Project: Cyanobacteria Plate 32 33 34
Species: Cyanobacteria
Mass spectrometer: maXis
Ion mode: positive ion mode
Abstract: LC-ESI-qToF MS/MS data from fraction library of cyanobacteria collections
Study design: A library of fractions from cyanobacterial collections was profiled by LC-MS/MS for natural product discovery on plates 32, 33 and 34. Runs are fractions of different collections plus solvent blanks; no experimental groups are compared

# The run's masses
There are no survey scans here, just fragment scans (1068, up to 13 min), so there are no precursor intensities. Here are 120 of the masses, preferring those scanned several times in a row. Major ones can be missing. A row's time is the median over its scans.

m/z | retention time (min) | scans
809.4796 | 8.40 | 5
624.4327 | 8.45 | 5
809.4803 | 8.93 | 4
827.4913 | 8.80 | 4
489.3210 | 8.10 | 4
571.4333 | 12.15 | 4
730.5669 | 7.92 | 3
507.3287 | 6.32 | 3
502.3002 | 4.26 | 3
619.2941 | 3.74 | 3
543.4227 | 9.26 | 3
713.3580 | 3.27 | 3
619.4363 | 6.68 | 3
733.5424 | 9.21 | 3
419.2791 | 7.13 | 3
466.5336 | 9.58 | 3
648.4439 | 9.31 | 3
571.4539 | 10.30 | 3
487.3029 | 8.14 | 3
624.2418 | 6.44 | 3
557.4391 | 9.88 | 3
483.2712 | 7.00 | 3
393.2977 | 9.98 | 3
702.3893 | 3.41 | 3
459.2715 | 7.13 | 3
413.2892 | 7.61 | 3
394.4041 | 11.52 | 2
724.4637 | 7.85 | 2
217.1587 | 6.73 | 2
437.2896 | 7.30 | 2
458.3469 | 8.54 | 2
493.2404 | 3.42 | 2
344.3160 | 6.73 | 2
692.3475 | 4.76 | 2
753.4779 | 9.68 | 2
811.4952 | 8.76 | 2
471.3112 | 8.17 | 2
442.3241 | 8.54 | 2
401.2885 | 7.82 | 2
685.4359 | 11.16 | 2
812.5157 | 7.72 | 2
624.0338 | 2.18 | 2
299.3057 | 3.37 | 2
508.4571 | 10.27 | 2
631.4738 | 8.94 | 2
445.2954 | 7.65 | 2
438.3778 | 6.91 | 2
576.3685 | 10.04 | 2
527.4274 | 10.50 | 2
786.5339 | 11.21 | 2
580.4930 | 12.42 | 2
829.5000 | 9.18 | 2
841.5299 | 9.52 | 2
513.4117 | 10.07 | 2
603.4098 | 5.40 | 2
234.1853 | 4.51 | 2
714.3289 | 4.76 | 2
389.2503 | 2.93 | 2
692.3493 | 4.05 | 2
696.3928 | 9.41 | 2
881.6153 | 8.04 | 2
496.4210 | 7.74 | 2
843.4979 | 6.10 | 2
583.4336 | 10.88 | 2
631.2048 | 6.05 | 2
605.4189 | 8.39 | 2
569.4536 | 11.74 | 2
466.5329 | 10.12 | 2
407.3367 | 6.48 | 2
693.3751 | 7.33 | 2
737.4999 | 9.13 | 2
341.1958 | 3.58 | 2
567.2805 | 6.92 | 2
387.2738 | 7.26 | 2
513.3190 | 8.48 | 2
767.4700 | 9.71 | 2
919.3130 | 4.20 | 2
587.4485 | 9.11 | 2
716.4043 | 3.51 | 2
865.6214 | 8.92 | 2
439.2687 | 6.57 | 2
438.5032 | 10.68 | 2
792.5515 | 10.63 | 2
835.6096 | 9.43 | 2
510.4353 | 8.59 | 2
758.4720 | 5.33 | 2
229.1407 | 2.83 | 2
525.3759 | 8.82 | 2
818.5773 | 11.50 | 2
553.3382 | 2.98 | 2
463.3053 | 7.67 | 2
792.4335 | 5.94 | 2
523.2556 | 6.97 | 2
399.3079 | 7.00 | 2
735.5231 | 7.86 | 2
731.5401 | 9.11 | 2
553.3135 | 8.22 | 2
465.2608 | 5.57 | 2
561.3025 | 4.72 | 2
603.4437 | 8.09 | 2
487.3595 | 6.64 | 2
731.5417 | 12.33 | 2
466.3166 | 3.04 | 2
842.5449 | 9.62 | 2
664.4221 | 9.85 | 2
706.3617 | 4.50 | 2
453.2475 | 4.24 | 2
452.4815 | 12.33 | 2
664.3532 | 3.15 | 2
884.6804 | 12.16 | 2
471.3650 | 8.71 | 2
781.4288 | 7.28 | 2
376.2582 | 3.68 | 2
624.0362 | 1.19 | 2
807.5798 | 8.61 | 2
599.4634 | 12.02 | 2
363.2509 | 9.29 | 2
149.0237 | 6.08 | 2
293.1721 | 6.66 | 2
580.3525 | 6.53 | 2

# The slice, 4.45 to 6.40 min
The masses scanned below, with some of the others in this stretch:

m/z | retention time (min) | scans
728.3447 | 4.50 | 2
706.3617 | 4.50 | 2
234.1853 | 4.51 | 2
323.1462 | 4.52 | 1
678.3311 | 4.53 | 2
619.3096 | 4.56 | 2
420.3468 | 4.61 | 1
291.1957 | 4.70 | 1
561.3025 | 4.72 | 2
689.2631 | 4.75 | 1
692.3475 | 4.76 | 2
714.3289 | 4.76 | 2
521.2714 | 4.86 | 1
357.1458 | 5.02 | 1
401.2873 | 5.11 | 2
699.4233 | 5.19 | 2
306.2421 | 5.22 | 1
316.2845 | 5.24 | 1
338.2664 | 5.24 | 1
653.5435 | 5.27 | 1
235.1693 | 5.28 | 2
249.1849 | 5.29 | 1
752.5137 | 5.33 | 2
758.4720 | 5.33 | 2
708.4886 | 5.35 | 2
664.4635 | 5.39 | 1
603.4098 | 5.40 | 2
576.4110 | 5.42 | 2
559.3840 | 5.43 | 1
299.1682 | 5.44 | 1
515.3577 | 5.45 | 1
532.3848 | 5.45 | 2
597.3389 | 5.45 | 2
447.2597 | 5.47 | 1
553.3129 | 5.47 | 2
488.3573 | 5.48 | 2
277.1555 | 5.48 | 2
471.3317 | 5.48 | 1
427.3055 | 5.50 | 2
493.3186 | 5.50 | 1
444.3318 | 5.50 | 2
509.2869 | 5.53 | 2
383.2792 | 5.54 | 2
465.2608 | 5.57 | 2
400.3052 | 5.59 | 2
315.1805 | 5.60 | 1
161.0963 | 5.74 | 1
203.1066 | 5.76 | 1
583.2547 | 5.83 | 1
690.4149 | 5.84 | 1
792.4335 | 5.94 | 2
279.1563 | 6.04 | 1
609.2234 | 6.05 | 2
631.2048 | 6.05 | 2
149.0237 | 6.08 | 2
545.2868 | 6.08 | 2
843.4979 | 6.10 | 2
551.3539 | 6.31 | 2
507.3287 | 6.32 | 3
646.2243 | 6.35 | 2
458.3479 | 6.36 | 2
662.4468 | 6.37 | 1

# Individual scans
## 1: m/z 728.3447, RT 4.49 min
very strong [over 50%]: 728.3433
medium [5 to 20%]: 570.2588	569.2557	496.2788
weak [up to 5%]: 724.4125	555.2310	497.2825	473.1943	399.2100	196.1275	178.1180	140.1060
Ion formula probably C41H47N5NaO6+. This scan alone may not settle the call.
Assigned peaks: 728.3433: precursor; 178.1180: C6H16N3O3+

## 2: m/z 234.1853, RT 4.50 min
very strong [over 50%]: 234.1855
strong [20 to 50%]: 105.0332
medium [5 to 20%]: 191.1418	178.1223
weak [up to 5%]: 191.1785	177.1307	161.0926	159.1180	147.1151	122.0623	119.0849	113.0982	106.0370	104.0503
Likely formula C15H23NO ([M+H]+, ion C15H24NO+). Likely class: Benzene and substituted derivatives.
Ranked candidates for C15H23NO [M+H]+: N,N-dibutylbenzamide, CCCCN(CCCC)C(=O)c1ccccc1 0.51; something else 0.49
Assigned peaks: 234.1855: precursor; 191.1785: C14H23+ loss of HNCO; 191.1418: C13H19O+ loss of C2H5N; 178.1223: C11H16NO+ loss of C4H8; 119.0849: C9H11+; 105.0332: C7H5O+; 104.0503: C7H6N+

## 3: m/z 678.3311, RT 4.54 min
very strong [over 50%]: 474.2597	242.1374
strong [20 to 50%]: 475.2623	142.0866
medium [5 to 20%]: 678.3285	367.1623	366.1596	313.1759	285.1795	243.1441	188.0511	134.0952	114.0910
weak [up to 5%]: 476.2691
Likely formula C36H47N5O6S ([M+H]+, ion C36H48N5O6S+).
Assigned peaks: 678.3285: precursor; 313.1759: C15H25N2O5+; 243.1441: C10H19N4O3+; 142.0866: C7H12NO2+; 114.0910: C6H12NO+

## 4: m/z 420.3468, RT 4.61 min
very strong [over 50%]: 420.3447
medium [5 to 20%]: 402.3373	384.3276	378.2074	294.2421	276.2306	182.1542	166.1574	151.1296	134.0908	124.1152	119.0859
Likely formula C26H45NO3 ([M+H]+, ion C26H46NO3+).
Assigned peaks: 420.3447: precursor; 402.3373: C26H44NO2+ loss of H2O; 384.3276: C26H42NO+ loss of 2 H2O; 294.2421: C18H32NO2+; 276.2306: C18H30NO+; 182.1542: C11H20NO+; 119.0859: C9H11+

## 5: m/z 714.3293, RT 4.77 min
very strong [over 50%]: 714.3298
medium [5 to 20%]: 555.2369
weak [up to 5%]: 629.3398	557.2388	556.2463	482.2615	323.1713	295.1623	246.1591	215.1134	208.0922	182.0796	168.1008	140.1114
Likely formula C37H49N5O6S ([M+Na]+, ion C37H49N5NaO6S+). This scan alone may not settle the call.
Assigned peaks: 714.3298: precursor; 215.1134: C8H15N4O3+; 208.0922: C6H14N3O5+

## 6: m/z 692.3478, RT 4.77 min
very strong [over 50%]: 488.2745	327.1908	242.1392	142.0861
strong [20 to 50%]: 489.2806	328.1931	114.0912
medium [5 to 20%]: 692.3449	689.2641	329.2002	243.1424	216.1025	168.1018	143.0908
Appears at about the same time as scan 5, and the two masses fit one molecule, C37H49N5O6S, as [M+Na]+ there and [M+H]+ here. So this ion is probably C37H50N5O6S+.
Assigned peaks: 692.3449: precursor; 216.1025: C13H14NO2+; 168.1018: C9H14NO2+; 142.0861: C7H12NO2+; 114.0912: C6H12NO+

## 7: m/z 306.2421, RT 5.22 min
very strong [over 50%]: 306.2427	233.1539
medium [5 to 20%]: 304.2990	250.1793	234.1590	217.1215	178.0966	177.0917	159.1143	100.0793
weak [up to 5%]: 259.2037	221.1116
Composition C19H32NO2+; not identified further.
Assigned peaks: 306.2427: precursor; 259.2037: C18H27O+ loss of CH5NO; 250.1793: C15H24NO2+ loss of C4H8; 233.1539: C15H21O2+ loss of C4H11N; 177.0917: C11H13O2+

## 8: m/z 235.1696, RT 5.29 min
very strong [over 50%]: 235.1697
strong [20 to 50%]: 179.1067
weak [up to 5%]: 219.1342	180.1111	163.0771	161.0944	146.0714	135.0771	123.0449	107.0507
Likely formula C15H22O2 ([M+H]+, ion C15H23O2+). Likely class: Benzene and substituted derivatives. This scan alone may not settle the call.
Assigned peaks: 235.1697: precursor; 179.1067: C11H15O2+ loss of C4H8; 123.0449: C7H7O2+

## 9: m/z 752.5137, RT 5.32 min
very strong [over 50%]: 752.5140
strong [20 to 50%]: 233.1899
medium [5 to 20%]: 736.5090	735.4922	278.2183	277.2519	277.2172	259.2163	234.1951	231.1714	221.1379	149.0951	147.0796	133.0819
Tentatively CC(C)(C)CC(C)(C)c1ccc(OCCOCCOCCOCCOCCOCCOCCOCCOCCOCCOCCOCCO)cc1 or a related isomer (C38H70O13, [M+NH4]+).
Ranked candidates for C38H70O13 [M+NH4]+: CC(C)(C)CC(C)(C)c1ccc(OCCOCCOCCOCCOCCOCCOCCOCCOCCOCCOCCOCCO)cc1 0.42; CCCCCCCCc1ccc(OCCOCCOCCOCCOCCOCCOCCOCCOCCOCCOCCOCCO)cc1 0.08; something else 0.50
Assigned peaks: 752.5140: precursor; 735.4922: C38H71O13+ loss of NH3; 277.2519: C19H33O+; 277.2172: C18H29O2+; 233.1899: C16H25O+; 221.1379: C10H21O5+; 149.0951: C10H13O+; 147.0796: C10H11O+

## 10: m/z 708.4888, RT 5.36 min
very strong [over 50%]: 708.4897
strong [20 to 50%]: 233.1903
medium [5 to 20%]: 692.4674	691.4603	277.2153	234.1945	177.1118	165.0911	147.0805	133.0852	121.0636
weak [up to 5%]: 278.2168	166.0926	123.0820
Likely formula C36H66O12 ([M+NH4]+, ion C36H70NO12+).
Ranked candidates for C36H66O12 [M+NH4]+: Octoxynol-11, CC(C)(C)CC(C)(C)c1ccc(OCCOCCOCCOCCOCCOCCOCCOCCOCCOCCOCCO)cc1 0.51; CCCCCCCCc1ccc(OCCOCCOCCOCCOCCOCCOCCOCCOCCOCCOCCO)cc1 0.11; something else 0.38
Assigned peaks: 708.4897: precursor; 691.4603: C36H67O12+ loss of NH3; 277.2153: C18H29O2+; 233.1903: C16H25O+; 177.1118: C8H17O4+; 165.0911: C10H13O2+; 147.0805: C10H11O+; 133.0852: C6H13O3+; 121.0636: C8H9O+

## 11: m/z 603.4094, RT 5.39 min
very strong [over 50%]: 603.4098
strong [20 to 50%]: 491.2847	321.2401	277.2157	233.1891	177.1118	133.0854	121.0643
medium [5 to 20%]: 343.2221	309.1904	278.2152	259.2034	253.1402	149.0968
Small ions: 149.0968 C10H13O+. Formula: undetermined. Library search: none.

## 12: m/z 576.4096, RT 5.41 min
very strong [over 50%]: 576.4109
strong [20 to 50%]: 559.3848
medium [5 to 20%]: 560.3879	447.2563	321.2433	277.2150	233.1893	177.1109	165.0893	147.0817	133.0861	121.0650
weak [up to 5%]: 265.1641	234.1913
[M+NH4]+ of C30H54O9, probably Anapoe-X-114, CC(C)(C)CC(C)(C)c1ccc(OCCOCCOCCOCCOCCOCCOCCOCCO)cc1. Likely class: Benzene and substituted derivatives.
Ranked candidates for C30H54O9 [M+NH4]+: Anapoe-X-114, CC(C)(C)CC(C)(C)c1ccc(OCCOCCOCCOCCOCCOCCOCCOCCO)cc1 0.73; CCCCCCCCc1ccc(OCCOCCOCCOCCOCCOCCOCCOCCO)cc1 0.04; something else 0.23
Assigned peaks: 559.3848: C30H55O9+ loss of NH3; 447.2563: C22H39O9+; 277.2150: C18H29O2+; 265.1641: C12H25O6+; 233.1893: C16H25O+; 177.1109: C8H17O4+; 133.0861: C6H13O3+; 121.0650: C8H9O+

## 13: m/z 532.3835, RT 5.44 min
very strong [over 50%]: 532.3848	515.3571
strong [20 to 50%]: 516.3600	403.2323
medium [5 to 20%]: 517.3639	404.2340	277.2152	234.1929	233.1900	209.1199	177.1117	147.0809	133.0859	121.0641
[M+NH4]+ of C28H50O8, probably CC(C)(C)CC(C)(C)c1ccc(OCCOCCOCCOCCOCCOCCOCCO)cc1. Likely class: Benzene and substituted derivatives.
Ranked candidates for C28H50O8 [M+NH4]+: CC(C)(C)CC(C)(C)c1ccc(OCCOCCOCCOCCOCCOCCOCCO)cc1 0.74; CCCCCC(C)(C)c1ccc(OCCOCCOCCOCCOCCOCCOCCO)cc1 0.04; something else 0.22
Assigned peaks: 532.3848: precursor; 515.3571: C28H51O8+ loss of NH3; 403.2323: C20H35O8+; 277.2152: C18H29O2+; 233.1900: C16H25O+; 147.0809: C10H11O+; 121.0641: C8H9O+

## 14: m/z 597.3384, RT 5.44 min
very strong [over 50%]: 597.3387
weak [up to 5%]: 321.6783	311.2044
Appears at about the same time as scan 12, and together they fit one molecule, C30H54O9, as [M+NH4]+ there and [M+K]+ here. The ion is then C30H54KO9+.

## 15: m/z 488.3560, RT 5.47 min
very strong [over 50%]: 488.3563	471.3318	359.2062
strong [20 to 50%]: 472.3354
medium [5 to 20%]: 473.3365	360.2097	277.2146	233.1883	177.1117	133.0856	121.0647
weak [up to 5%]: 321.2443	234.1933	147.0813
[M+NH4]+ of C26H46O7, probably CC(C)(C)CC(C)(C)c1ccc(OCCOCCOCCOCCOCCOCCO)cc1. Likely class: Benzene and substituted derivatives.
Ranked candidates for C26H46O7 [M+NH4]+: CC(C)(C)CC(C)(C)c1ccc(OCCOCCOCCOCCOCCOCCO)cc1 0.75; something else 0.25
Assigned peaks: 488.3563: precursor; 471.3318: C26H47O7+ loss of NH3; 359.2062: C18H31O7+; 233.1883: C16H25O+; 121.0647: C8H9O+

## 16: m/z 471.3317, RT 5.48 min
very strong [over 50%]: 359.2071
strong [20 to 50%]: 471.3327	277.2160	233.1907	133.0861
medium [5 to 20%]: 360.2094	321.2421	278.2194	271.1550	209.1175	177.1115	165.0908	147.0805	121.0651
Appears at about the same time as scan 15, and together they fit one molecule, C26H46O7, as [M+NH4]+ there and [M+H]+ here. [M+H]+ of C26H46O7; best candidate, uncertain: CC(C)(C)CC(C)(C)c1ccc(OCCOCCOCCOCCOCCOCCO)cc1.
Ranked candidates for C26H46O7 [M+H]+: CC(C)(C)CC(C)(C)c1ccc(OCCOCCOCCOCCOCCOCCO)cc1 0.60; something else 0.40
Assigned peaks: 471.3327: precursor; 359.2071: C18H31O7+; 321.2421: C20H33O3+; 277.2160: C18H29O2+; 271.1550: C14H23O5+; 233.1907: C16H25O+; 209.1175: C12H17O3+; 165.0908: C10H13O2+; 147.0805: C10H11O+; 121.0651: C8H9O+

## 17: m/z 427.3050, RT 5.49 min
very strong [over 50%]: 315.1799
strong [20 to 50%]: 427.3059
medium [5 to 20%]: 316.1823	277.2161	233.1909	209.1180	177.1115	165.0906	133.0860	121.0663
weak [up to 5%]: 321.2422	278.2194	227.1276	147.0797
[M+H]+ of C24H42O6, probably CC(C)(C)CC(C)(C)c1ccc(OCCOCCOCCOCCOCCO)cc1. Likely class: Benzene and substituted derivatives.
Ranked candidates for C24H42O6 [M+H]+: CC(C)(C)CC(C)(C)c1ccc(OCCOCCOCCOCCOCCO)cc1 0.73; something else 0.27
Assigned peaks: 427.3059: precursor; 321.2422: C20H33O3+; 315.1799: C16H27O6+; 277.2161: C18H29O2+; 233.1909: C16H25O+; 227.1276: C12H19O4+; 209.1180: C12H17O3+; 165.0906: C10H13O2+; 147.0797: C10H11O+

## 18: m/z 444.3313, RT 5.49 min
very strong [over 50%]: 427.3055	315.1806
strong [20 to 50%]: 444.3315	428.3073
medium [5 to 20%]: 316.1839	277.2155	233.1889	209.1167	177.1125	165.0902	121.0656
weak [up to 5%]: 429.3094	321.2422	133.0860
Appears at about the same time as scan 17, and the two masses fit one molecule, C24H42O6, as [M+H]+ there and [M+NH4]+ here. [M+NH4]+ of C24H42O6, probably CC(C)(C)CC(C)(C)c1ccc(OCCOCCOCCOCCOCCO)cc1. Likely class: Benzene and substituted derivatives.
Ranked candidates for C24H42O6 [M+NH4]+: CC(C)(C)CC(C)(C)c1ccc(OCCOCCOCCOCCOCCO)cc1 0.75; CCCCCC(C)(C)c1ccc(OCCOCCOCCOCCOCCO)cc1 0.05; something else 0.20
Assigned peaks: 444.3315: precursor; 427.3055: C24H43O6+ loss of NH3; 315.1806: C16H27O6+; 233.1889: C16H25O+; 209.1167: C12H17O3+; 165.0902: C10H13O2+; 121.0656: C8H9O+

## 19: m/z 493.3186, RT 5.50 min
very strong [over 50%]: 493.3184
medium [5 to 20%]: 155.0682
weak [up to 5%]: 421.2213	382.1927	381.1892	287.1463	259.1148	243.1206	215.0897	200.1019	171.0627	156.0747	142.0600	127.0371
Small ions: 142.0600 C5H8N3O2+. Formula: undetermined. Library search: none.

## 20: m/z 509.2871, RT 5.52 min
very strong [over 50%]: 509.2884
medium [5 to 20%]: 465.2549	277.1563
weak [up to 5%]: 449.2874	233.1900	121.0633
Elutes with scan 15, and the two masses fit one molecule, C26H46O7, as [M+NH4]+ there and [M+K]+ here. [M+K]+ of C26H46O7; best candidate, uncertain: CC(C)(C)CC(C)(C)c1ccc(OCCOCCOCCOCCOCCOCCO)cc1. Another ion of the same compound would help confirm this.
Assigned peaks: 509.2884: precursor; 277.1563: C15H26KO2+; 233.1900: C16H25O+

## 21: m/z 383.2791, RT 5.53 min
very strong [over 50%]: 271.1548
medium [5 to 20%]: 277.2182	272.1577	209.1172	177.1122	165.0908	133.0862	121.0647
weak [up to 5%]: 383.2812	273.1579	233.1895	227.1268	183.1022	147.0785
[M+H]+ of C22H38O5; best candidate, uncertain: Triton X-45(n=4), CC(C)(C)CC(C)(C)c1ccc(OCCOCCOCCOCCO)cc1. Likely class: Benzene and substituted derivatives.
Ranked candidates for C22H38O5 [M+H]+: Triton X-45(n=4), CC(C)(C)CC(C)(C)c1ccc(OCCOCCOCCOCCO)cc1 0.70; CCCCCC(C)(C)c1ccc(OCCOCCOCCOCCO)cc1 0.04; something else 0.26
Assigned peaks: 383.2812: precursor; 271.1548: C14H23O5+; 233.1895: C16H25O+; 227.1268: C12H19O4+; 209.1172: C12H17O3+; 165.0908: C10H13O2+; 121.0647: C8H9O+

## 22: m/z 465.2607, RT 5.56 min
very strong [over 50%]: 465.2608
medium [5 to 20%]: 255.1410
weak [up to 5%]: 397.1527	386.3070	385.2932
Elutes with scan 17, and together they fit one molecule, C24H42O6, as [M+H]+ there and [M+K]+ here. So this ion is probably C24H42KO6+.

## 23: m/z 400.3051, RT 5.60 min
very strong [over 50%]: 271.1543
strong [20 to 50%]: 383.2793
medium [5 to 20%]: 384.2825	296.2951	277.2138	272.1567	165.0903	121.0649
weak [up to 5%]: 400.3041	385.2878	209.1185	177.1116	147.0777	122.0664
Appears at about the same time as scan 21, and the two masses fit one molecule, C22H38O5, as [M+H]+ there and [M+NH4]+ here. [M+NH4]+ of C22H38O5; best candidate, uncertain: Triton X-45(n=4), CC(C)(C)CC(C)(C)c1ccc(OCCOCCOCCOCCO)cc1. Likely class: Benzene and substituted derivatives.
Ranked candidates for C22H38O5 [M+NH4]+: Triton X-45(n=4), CC(C)(C)CC(C)(C)c1ccc(OCCOCCOCCOCCO)cc1 0.67; CCCCCC(C)(C)c1ccc(OCCOCCOCCOCCO)cc1 0.03; something else 0.30
Assigned peaks: 400.3041: precursor; 383.2793: C22H39O5+ loss of NH3; 296.2951: C19H38NO+; 271.1543: C14H23O5+; 209.1185: C12H17O3+; 165.0903: C10H13O2+; 121.0649: C8H9O+

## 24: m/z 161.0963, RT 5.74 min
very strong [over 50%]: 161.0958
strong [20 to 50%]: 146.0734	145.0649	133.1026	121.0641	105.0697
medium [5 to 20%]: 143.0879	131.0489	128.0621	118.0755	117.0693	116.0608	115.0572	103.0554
Composition C11H13O+; not identified further.
Assigned peaks: 161.0958: precursor; 146.0734: C10H10O+•; 145.0649: C10H9O+ loss of CH4; 131.0489: C9H7O+ loss of C2H6; 128.0621: C10H8+•; 121.0641: C8H9O+ loss of C3H4; 117.0693: C9H9+ loss of C2H4O; 105.0697: C8H9+ loss of C3H4O

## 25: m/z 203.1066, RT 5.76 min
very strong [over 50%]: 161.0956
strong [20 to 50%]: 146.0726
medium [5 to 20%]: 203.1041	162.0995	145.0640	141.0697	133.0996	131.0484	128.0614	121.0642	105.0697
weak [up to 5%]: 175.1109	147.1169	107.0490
Composition C13H15O2+; not identified further.
Assigned peaks: 203.1041: precursor; 161.0956: C11H13O+ loss of C2H2O; 147.1169: C11H15+ loss of C2O2; 146.0726: C10H10O+•; 145.0640: C10H9O+ loss of C3H6O; 141.0697: C11H9+ loss of C2H6O2; 131.0484: C9H7O+ loss of C4H8O; 121.0642: C8H9O+ loss of C5H6O; 107.0490: C7H7O+ loss of C6H8O; 105.0697: C8H9+ loss of C5H6O2

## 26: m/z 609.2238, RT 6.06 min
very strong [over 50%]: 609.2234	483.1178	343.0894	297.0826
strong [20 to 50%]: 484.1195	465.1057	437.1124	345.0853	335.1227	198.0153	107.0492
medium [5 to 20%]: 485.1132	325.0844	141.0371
Tentatively CCCCCCCC(=O)SCCC=CC1CC(=O)NCc2nc(cs2)C2=NC(CS2)C(=O)NC(C(C)C)C(=O)O1 or a related isomer (C28H40N4O5S3, [M+H]+). Likely class: Peptidomimetics.
Ranked candidates for C28H40N4O5S3 [M+H]+: CCCCCCCC(=O)SCCC=CC1CC(=O)NCc2nc(cs2)C2=NC(CS2)C(=O)NC(C(C)C)C(=O)O1 0.31; CCCCCCCC(=O)SCC=CC1CC(=O)NCc2nc(cs2)C2=NC(C)(CS2)C(=O)NC(C(C)C)C(=O)O1 0.05; something else 0.64
Assigned peaks: 609.2234: precursor; 483.1178: C20H27N4O4S3+; 465.1057: C20H25N4O3S3+; 437.1124: C19H25N4O2S3+; 343.0894: C13H19N4O3S2+; 141.0371: C7H9OS+; 107.0492: C7H7O+

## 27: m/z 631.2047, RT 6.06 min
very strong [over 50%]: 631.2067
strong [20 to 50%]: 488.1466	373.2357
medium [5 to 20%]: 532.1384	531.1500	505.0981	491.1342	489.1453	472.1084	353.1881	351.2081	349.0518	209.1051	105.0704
Comes out with scan 26, and the two masses fit one molecule, C28H40N4O5S3, as [M+H]+ there and [M+Na]+ here. Tentatively CCCCCCCC(=O)SCCC=CC1CC(=O)NCc2nc(cs2)C2=NC(CS2)C(=O)NC(C(C)C)C(=O)O1 or a related isomer (C28H40N4O5S3, [M+Na]+). Likely class: Peptidomimetics. Another ion of the same compound would help confirm this.
Assigned peaks: 631.2067: precursor; 505.0981: C20H26N4NaO4S3+; 472.1084: C24H26NO3S3+; 209.1051: C12H14N2Na+; 105.0704: C8H9+

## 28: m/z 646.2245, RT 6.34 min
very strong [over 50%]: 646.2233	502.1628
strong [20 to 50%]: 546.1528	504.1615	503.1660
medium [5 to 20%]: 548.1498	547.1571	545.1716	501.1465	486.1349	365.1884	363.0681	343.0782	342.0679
Formula candidates: C30H36N3O13+ 0.25. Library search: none.

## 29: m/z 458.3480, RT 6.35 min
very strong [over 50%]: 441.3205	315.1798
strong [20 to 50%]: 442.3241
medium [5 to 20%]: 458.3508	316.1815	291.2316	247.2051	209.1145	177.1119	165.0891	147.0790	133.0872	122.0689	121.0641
Likely formula C25H44O6 ([M+NH4]+, ion C25H48NO6+). This scan alone may not settle the call.
Ranked candidates for C25H44O6 [M+NH4]+: CCCCCCC(C)(C)c1ccc(OCCOCCOCCOCCOCCO)cc1 0.21; CCCCCCCCCc1ccc(OCCOCCOCCOCCOCCO)cc1 0.09; CCCCCC(C)(CC)c1ccc(OCCOCCOCCOCCOCCO)cc1 0.03; something else 0.67
Assigned peaks: 458.3508: precursor; 441.3205: C25H45O6+ loss of NH3; 315.1798: C16H27O6+; 247.2051: C17H27O+; 121.0641: C8H9O+

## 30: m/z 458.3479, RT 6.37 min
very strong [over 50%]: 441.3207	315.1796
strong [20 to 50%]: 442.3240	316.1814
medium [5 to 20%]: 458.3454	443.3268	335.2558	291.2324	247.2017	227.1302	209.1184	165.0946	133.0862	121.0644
Likely formula C25H44O6 ([M+NH4]+, ion C25H48NO6+). Likely class: Benzene and substituted derivatives.
Ranked candidates for C25H44O6 [M+NH4]+: CCCCCCC(C)(C)c1ccc(OCCOCCOCCOCCOCCO)cc1 0.50; CCCCCCCCCc1ccc(OCCOCCOCCOCCOCCO)cc1 0.06; CCC(C)CCC(CC)c1ccc(OCCOCCOCCOCCOCCO)cc1 0.04; CCCCCC(C)(CC)c1ccc(OCCOCCOCCOCCOCCO)cc1 0.04; something else 0.36
Assigned peaks: 458.3454: precursor; 441.3207: C25H45O6+ loss of NH3; 315.1796: C16H27O6+; 209.1184: C12H17O3+; 121.0644: C8H9O+

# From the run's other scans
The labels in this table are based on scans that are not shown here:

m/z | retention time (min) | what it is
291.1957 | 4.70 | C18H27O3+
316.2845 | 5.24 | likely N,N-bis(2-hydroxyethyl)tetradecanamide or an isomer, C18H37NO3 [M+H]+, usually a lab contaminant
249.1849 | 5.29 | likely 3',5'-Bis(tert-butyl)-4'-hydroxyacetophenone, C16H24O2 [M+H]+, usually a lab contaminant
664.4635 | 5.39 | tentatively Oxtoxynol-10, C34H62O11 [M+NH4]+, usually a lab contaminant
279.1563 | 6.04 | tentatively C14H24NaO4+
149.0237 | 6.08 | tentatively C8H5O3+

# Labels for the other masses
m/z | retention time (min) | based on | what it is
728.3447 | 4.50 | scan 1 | tentatively C41H47N5NaO6+
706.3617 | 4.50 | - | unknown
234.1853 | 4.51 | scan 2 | probably C15H23NO [M+H]+
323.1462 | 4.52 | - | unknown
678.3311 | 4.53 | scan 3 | probably C36H47N5O6S [M+H]+
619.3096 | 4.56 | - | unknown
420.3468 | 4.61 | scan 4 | probably C26H45NO3 [M+H]+
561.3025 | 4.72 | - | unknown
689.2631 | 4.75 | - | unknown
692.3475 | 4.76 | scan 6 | probably C37H49N5O6S [M+H]+
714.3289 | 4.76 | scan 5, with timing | probably [M+Na]+ of the molecule that gives 692.3475 (C37H49N5O6S)
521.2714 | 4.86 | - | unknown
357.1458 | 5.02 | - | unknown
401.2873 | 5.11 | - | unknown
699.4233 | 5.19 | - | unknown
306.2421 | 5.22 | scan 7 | C19H32NO2+
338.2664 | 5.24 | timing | probably [M+Na]+ of the molecule that gives 316.2845 (likely N,N-bis(2-hydroxyethyl)tetradecanamide or an isomer), usually a lab contaminant
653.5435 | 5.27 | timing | probably [2M+Na]+ of the molecule that gives 316.2845 (likely N,N-bis(2-hydroxyethyl)tetradecanamide or an isomer), usually a lab contaminant
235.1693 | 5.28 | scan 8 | probably C15H22O2 [M+H]+
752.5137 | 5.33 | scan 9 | tentatively CC(C)(C)CC(C)(C)c1ccc(OCCOCCOCCOCCOCCOCCOCCOCCOCCOCCOCCOCCO)cc1 or an isomer, C38H70O13 [M+NH4]+, usually a lab contaminant
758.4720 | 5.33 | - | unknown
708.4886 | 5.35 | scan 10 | probably C36H66O12 [M+NH4]+
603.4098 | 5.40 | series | likely an ethoxylated polymer, in a series 44.026 Da apart in neutral mass
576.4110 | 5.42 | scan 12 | likely Anapoe-X-114, C30H54O9 [M+NH4]+, usually a lab contaminant
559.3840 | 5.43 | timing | probably [M+H]+ of the molecule that gives 576.4110 (likely Anapoe-X-114), usually a lab contaminant
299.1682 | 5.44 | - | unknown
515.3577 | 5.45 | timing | probably [M+H]+ of the molecule that gives 532.3848 (C28H50O8), usually a lab contaminant
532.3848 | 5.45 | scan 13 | likely CC(C)(C)CC(C)(C)c1ccc(OCCOCCOCCOCCOCCOCCOCCO)cc1, C28H50O8 [M+NH4]+, usually a lab contaminant
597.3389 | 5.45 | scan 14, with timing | probably [M+K]+ of the molecule that gives 576.4110 (likely Anapoe-X-114), usually a lab contaminant
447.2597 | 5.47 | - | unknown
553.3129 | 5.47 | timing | probably [M+K]+ of the molecule that gives 532.3848 (C28H50O8), usually a lab contaminant
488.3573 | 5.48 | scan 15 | likely CC(C)(C)CC(C)(C)c1ccc(OCCOCCOCCOCCOCCOCCO)cc1, C26H46O7 [M+NH4]+, usually a lab contaminant
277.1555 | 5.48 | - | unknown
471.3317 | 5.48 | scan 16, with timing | probably [M+H]+ of the molecule that gives 488.3573 (C26H46O7), usually a lab contaminant
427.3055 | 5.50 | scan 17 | likely CC(C)(C)CC(C)(C)c1ccc(OCCOCCOCCOCCOCCO)cc1, C24H42O6 [M+H]+, usually a lab contaminant
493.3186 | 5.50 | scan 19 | unknown
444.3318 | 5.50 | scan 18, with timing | probably [M+NH4]+ of the molecule that gives 427.3055 (likely CC(C)(C)CC(C)(C)c1ccc(OCCOCCOCCOCCOCCO)cc1), usually a lab contaminant
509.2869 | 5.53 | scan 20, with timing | probably [M+K]+ of the molecule that gives 488.3573 (C26H46O7), usually a lab contaminant
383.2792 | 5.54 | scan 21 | tentatively Triton X-45(n=4), C22H38O5 [M+H]+, usually a lab contaminant
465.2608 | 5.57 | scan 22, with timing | probably [M+K]+ of the molecule that gives 427.3055 (likely CC(C)(C)CC(C)(C)c1ccc(OCCOCCOCCOCCOCCO)cc1), usually a lab contaminant
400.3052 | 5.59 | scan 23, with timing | probably [M+NH4]+ of the molecule that gives 383.2792 (tentatively Triton X-45(n=4)), usually a lab contaminant
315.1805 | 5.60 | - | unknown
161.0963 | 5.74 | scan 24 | C11H13O+
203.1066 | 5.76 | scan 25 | C13H15O2+
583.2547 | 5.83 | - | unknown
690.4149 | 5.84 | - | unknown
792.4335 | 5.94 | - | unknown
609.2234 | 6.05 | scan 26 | tentatively CCCCCCCC(=O)SCCC=CC1CC(=O)NCc2nc(cs2)C2=NC(CS2)C(=O)NC(C(C)C)C(=O)O1 or an isomer, C28H40N4O5S3 [M+H]+
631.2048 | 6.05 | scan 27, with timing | probably [M+Na]+ of the molecule that gives 609.2234 (C28H40N4O5S3)
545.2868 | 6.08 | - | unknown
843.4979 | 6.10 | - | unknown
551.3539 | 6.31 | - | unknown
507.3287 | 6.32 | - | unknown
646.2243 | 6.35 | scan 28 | unknown
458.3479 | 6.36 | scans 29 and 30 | probably C25H44O6 [M+NH4]+
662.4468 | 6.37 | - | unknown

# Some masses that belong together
- At 4.76 min, 2 masses probably come from one molecule, C37H49N5O6S: 692.3475 [M+H]+ and 714.3289 [M+Na]+.
- At 5.24 min, 3 masses probably come from one molecule, likely N,N-bis(2-hydroxyethyl)tetradecanamide or an isomer (C18H37NO3), usually a lab contaminant: 316.2845 [M+H]+, 338.2664 [M+Na]+ and 653.5435 [2M+Na]+.
- At 5.42 min, 3 masses probably come from one molecule, likely Anapoe-X-114 (C30H54O9), usually a lab contaminant: 576.4110 [M+NH4]+, 559.3840 [M+H]+ and 597.3389 [M+K]+.
- At 5.45 min, 3 masses probably come from one molecule, likely CC(C)(C)CC(C)(C)c1ccc(OCCOCCOCCOCCOCCOCCOCCO)cc1 (C28H50O8), usually a lab contaminant: 532.3848 [M+NH4]+, 515.3577 [M+H]+ and 553.3129 [M+K]+.
- At 5.48 min, 3 masses probably come from one molecule, likely CC(C)(C)CC(C)(C)c1ccc(OCCOCCOCCOCCOCCOCCO)cc1 (C26H46O7), usually a lab contaminant: 488.3573 [M+NH4]+, 471.3317 [M+H]+ and 509.2869 [M+K]+.
- At 5.50 min, 3 masses probably come from one molecule, likely CC(C)(C)CC(C)(C)c1ccc(OCCOCCOCCOCCOCCO)cc1 (C24H42O6), usually a lab contaminant: 427.3055 [M+H]+, 444.3318 [M+NH4]+ and 465.2608 [M+K]+.
- At 5.54 min, 2 masses probably come from one molecule, tentatively Triton X-45(n=4) (C22H38O5), usually a lab contaminant: 383.2792 [M+H]+ and 400.3052 [M+NH4]+.
- At 6.05 min, 2 masses probably come from one molecule, tentatively CCCCCCCC(=O)SCCC=CC1CC(=O)NCc2nc(cs2)C2=NC(CS2)C(=O)NC(C(C)C)C(=O)O1 or an isomer (C28H40N4O5S3): 609.2234 [M+H]+ and 631.2048 [M+Na]+.